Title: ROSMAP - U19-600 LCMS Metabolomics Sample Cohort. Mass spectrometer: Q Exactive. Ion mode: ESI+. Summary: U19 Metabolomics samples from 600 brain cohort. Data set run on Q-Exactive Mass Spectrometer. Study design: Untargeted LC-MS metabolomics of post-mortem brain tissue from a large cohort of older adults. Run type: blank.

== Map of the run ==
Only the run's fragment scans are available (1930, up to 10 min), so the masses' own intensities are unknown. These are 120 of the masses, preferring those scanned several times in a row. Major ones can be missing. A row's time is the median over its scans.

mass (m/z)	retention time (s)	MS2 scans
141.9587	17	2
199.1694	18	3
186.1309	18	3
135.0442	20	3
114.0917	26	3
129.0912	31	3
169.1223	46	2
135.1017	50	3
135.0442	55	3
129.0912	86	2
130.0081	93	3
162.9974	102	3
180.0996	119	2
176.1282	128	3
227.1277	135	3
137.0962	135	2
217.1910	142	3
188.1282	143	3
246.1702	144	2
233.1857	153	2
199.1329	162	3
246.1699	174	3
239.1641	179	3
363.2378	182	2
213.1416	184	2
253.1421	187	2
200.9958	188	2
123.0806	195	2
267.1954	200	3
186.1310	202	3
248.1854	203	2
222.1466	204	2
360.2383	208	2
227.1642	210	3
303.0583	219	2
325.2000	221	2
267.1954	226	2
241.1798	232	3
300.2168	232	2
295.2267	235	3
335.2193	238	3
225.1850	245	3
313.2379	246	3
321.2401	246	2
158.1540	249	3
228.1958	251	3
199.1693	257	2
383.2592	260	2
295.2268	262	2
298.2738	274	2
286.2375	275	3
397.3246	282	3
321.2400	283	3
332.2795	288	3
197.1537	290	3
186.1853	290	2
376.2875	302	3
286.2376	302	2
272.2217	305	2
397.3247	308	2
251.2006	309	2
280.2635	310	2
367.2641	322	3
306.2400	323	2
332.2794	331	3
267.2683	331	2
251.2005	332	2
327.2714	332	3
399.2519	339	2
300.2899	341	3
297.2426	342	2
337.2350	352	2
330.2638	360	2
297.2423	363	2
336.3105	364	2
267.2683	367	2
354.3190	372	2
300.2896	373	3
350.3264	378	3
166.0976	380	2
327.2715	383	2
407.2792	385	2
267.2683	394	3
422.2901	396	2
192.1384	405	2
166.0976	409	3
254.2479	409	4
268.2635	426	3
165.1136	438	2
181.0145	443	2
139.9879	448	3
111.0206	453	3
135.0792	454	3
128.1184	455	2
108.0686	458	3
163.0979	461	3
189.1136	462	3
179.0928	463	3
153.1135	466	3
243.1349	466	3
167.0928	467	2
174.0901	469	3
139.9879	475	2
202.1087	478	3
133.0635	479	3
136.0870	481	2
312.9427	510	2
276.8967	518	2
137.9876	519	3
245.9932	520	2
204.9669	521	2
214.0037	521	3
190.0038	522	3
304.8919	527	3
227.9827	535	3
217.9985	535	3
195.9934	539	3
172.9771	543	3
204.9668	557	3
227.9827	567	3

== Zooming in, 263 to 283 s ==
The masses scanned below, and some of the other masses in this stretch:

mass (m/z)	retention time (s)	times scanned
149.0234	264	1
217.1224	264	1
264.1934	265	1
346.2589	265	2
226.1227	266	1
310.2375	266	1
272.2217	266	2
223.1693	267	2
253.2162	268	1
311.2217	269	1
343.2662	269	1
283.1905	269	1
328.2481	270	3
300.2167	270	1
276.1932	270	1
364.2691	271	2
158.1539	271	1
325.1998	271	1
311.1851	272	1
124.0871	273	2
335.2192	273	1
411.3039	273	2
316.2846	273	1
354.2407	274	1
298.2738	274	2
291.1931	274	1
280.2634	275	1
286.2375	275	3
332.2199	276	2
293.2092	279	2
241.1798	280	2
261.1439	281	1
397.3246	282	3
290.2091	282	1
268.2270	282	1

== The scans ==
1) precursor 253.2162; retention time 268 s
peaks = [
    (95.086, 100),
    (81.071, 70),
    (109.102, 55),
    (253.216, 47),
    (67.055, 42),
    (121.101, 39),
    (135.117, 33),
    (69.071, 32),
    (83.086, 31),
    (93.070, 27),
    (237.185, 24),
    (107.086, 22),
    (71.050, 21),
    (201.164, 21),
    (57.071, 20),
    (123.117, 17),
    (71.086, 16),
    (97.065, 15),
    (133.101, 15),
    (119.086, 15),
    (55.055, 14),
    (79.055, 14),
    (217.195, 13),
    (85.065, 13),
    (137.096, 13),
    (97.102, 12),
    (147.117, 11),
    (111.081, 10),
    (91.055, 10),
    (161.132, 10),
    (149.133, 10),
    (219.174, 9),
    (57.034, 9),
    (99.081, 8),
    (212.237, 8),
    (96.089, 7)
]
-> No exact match. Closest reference: FA 18:2;O ([M+H-H2O]+ 279.2319), shifted by -26.0157 (-C2H2). Ion formula C16H29O2+. The link is tentative.

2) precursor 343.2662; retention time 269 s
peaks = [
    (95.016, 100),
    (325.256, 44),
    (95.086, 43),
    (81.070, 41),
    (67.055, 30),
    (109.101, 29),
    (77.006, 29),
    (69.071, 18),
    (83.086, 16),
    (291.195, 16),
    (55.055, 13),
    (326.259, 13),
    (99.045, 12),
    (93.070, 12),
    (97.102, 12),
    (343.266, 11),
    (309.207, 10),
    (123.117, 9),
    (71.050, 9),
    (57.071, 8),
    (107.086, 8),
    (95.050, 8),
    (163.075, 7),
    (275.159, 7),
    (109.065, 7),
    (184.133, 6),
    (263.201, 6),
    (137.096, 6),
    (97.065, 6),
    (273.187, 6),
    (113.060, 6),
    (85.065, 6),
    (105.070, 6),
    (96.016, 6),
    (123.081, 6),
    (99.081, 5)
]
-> Mass differences fit H2O to 325.256. By mass alone: 109.101 C8H13+, 95.086 C7H11+, 81.070 C6H9+, 69.071 C5H9+, 67.055 C5H7+. No formula scored well. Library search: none.

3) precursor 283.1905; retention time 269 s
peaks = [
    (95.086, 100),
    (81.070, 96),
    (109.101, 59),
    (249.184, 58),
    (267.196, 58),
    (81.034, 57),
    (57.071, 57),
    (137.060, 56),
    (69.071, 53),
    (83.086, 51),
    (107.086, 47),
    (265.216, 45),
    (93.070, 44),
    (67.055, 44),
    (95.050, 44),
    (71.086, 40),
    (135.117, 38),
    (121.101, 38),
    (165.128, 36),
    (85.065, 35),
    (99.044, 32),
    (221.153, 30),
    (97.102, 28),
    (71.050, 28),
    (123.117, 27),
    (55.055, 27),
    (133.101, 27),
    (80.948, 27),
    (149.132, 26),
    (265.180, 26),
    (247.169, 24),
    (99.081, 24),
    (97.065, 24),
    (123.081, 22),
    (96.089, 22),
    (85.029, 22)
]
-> Fragment formulas: 109.101 C8H13+, 95.086 C7H11+, 81.070 C6H9+. Likely formula C16H26O4 ([M+H]+, ion C16H27O4+). Estimated probability 0.76.

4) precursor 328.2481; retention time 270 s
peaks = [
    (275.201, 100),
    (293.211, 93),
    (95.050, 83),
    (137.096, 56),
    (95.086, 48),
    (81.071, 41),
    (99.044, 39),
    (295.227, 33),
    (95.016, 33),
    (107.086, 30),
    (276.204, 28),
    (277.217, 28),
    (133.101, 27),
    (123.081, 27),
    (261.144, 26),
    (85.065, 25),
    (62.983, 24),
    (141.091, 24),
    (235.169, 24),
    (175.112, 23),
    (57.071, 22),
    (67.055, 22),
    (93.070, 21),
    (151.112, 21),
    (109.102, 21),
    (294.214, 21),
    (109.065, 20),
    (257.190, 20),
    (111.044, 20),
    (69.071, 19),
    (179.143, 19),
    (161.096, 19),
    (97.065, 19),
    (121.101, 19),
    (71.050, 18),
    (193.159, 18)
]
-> Likely formula C18H30O4 ([M+NH4]+, ion C18H34NO4+). Estimated probability 0.91.

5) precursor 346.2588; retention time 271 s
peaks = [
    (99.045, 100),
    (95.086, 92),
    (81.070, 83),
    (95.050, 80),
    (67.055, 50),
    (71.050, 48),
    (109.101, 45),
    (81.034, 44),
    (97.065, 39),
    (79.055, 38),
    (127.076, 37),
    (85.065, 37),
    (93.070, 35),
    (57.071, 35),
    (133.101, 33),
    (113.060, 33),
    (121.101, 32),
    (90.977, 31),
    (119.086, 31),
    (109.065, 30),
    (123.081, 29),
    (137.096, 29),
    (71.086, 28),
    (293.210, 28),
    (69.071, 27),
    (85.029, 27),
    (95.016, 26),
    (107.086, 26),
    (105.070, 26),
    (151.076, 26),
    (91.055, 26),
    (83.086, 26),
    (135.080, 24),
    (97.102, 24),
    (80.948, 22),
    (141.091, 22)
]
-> Likely formula C18H32O5 ([M+NH4]+, ion C18H36NO5+). Estimated probability 0.85.

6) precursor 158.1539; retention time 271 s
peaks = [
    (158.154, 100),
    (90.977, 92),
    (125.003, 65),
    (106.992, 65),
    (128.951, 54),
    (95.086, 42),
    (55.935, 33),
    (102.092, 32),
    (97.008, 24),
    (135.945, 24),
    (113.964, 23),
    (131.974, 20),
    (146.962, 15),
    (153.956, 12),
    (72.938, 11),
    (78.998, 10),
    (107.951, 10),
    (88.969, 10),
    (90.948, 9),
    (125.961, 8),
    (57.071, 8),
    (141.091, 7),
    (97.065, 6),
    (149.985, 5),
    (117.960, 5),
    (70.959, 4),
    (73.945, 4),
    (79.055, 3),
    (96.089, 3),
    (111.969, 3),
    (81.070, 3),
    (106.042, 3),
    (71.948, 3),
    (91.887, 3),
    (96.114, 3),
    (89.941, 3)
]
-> Mass differences fit C4H8 to 102.092. Ion formula probably C9H20NO+. Much of the strong signal is not assigned to this ion.

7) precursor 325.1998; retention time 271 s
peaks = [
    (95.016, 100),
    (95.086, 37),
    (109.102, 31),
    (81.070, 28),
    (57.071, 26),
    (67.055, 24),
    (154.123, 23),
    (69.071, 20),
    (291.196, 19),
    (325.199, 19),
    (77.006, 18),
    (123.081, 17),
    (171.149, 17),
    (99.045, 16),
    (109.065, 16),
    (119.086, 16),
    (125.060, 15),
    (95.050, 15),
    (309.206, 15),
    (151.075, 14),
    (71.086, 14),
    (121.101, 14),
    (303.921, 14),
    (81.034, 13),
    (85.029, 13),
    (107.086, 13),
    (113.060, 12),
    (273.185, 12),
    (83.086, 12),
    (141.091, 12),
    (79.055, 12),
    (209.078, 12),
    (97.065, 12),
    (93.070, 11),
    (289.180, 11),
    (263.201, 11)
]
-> Mass differences fit 2 H2O to 289.180. By mass alone: 123.081 C8H11O+, 109.102 C8H13+, 95.086 C7H11+, 81.070 C6H9+, 69.071 C5H9+. No formula scored well. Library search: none.

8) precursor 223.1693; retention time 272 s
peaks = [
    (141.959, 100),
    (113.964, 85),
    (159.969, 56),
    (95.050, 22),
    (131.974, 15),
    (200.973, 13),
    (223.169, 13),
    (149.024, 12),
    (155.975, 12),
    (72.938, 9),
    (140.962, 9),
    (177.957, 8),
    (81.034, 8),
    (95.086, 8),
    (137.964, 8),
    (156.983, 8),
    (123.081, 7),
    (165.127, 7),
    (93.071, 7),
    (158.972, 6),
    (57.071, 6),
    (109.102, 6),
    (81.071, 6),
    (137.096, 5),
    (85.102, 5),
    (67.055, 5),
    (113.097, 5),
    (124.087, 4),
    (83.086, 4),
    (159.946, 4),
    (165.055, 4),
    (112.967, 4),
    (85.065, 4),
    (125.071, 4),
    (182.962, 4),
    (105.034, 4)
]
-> Fragment formulas: 95.050 C6H7O+, 81.034 C5H5O+. Likely formula C14H22O2 ([M+H]+, ion C14H23O2+). Much of the strong signal is not assigned to this ion.

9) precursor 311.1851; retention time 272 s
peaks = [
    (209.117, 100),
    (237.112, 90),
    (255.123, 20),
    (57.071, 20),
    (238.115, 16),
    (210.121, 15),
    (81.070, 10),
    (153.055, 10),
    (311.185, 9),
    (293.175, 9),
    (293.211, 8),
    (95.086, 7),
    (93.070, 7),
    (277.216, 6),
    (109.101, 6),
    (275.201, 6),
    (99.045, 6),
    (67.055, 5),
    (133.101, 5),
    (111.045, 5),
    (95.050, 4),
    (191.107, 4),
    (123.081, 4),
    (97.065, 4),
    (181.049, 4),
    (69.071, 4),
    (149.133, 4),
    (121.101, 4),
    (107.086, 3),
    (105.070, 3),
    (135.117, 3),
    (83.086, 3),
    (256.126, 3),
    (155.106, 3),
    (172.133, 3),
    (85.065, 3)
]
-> Mass differences fit C4H8 to 255.123. Likely formula C17H26O5 ([M+H]+, ion C17H27O5+). Estimated probability 0.85.

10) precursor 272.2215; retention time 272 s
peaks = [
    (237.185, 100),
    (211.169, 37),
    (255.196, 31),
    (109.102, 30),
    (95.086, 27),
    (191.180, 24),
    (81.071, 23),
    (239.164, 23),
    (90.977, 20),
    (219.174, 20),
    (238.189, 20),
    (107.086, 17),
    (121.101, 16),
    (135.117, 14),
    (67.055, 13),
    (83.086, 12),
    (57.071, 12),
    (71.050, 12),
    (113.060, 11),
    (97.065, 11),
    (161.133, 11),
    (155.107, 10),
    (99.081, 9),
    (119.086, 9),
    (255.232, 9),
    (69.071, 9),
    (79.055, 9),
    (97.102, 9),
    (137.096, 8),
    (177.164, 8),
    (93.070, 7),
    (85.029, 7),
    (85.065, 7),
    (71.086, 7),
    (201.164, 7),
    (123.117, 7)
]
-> Likely formula C15H26O3 ([M+NH4]+, ion C15H30NO3+). Estimated probability 0.93.

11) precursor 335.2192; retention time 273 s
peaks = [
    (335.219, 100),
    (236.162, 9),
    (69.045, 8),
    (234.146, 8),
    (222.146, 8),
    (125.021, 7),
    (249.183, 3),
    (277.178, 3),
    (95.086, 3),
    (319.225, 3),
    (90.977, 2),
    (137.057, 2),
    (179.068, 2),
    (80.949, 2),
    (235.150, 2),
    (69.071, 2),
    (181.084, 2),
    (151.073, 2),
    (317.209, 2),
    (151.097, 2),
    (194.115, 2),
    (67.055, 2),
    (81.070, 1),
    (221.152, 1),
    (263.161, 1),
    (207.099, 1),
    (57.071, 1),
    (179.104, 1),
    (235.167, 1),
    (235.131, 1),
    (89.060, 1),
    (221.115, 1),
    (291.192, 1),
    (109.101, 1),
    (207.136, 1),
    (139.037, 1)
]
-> Mass differences fit H2O to 317.209. Fragments: 277.178 C15H26NaO3+, 249.183 C14H26NaO2+, 179.068 C8H12NaO3+, 137.057 C6H10NaO2+, 125.021 C4H6NaO3+, 95.086 C7H11+. Ion formula probably C18H32NaO4+. Estimated probability 0.69.

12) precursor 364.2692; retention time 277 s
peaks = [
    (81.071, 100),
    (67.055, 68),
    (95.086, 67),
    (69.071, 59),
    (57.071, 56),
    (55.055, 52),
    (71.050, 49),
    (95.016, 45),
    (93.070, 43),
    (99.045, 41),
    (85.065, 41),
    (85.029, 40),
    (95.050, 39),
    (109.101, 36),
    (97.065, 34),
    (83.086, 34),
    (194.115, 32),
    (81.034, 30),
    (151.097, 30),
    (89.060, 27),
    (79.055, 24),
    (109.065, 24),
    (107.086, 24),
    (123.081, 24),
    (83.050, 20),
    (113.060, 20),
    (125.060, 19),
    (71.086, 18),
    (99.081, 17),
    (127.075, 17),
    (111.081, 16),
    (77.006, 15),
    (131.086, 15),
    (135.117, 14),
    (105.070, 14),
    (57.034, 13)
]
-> Likely formula C18H34O6 ([M+NH4]+, ion C18H38NO6+). Estimated probability 0.97.

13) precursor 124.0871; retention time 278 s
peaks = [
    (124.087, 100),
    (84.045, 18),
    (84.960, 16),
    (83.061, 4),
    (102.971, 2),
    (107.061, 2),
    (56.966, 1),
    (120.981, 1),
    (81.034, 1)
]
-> Composition C6H10N3+; not identified further. This scan alone may not settle the call.

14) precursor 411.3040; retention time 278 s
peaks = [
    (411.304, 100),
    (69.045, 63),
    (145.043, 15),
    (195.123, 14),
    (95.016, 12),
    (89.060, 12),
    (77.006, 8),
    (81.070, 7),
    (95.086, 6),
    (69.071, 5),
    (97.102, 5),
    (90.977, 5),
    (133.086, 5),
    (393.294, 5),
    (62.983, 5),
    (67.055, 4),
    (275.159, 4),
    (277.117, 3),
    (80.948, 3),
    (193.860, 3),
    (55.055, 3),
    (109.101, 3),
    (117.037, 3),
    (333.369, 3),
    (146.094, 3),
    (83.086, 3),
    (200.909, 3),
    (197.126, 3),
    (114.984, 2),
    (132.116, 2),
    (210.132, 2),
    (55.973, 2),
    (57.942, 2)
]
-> By mass alone: 95.086 C7H11+, 89.060 C4H9O2+, 81.070 C6H9+, 69.071 C5H9+, 69.045 C3H5N2+. Ranked ion formulas (unconfirmed): C23H43N2O2S+, score 0.39. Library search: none.

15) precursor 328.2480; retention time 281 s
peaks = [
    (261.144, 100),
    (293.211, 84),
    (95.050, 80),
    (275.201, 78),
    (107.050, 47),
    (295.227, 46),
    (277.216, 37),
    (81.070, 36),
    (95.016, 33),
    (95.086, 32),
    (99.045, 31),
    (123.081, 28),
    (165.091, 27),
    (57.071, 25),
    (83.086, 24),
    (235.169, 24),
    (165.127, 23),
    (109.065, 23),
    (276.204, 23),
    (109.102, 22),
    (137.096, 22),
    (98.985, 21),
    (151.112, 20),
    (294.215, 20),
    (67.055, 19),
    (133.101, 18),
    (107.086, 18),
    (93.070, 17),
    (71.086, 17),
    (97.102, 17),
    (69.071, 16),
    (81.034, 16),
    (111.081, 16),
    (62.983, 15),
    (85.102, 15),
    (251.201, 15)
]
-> Mass differences fit H2O + NH3 to 293.211. Fragment formulas: 275.201 C18H27O2+, 95.050 C6H7O+. Likely formula C18H30O4 ([M+NH4]+, ion C18H34NO4+). Estimated probability 0.92.

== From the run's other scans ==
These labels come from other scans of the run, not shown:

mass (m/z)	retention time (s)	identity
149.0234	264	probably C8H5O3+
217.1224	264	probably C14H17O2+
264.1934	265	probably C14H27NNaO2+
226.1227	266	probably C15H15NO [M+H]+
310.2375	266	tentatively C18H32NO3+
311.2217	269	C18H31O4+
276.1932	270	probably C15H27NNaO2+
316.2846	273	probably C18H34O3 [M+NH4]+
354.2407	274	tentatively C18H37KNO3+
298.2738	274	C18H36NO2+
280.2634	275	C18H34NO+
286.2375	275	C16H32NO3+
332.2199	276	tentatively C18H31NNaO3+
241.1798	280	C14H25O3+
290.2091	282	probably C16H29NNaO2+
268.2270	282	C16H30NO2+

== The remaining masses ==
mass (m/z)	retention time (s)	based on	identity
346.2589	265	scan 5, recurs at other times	probably C18H32O5 [M+NH4]+ (perhaps background, or a peak's tail)
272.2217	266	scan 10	probably C15H26O3 [M+NH4]+
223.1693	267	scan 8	probably C14H22O2 [M+H]+ (the spectrum may be mixed)
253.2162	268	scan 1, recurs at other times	C16H29O2+ (perhaps background, or a peak's tail)
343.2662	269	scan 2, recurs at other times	no label (perhaps background, or a peak's tail)
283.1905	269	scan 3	probably C16H26O4 [M+H]+
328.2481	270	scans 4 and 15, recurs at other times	probably C18H30O4 [M+NH4]+ (perhaps background, or a peak's tail)
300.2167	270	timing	probably [M+NH4]+ of the molecule that gives 283.1905 (C16H26O4)
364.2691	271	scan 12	probably C18H34O6 [M+NH4]+
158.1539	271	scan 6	tentatively C9H20NO+ (the spectrum may be mixed)
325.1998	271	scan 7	no label
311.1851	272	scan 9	probably C17H26O5 [M+H]+
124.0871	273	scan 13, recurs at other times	probably C6H10N3+ (perhaps background, or a peak's tail)
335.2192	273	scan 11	tentatively C18H32NaO4+
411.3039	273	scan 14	no label
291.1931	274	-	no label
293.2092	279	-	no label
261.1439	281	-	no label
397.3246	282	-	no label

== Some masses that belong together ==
- At 269 s, 2 masses probably come from one molecule, C16H26O4: 283.1905 [M+H]+ and 300.2167 [M+NH4]+.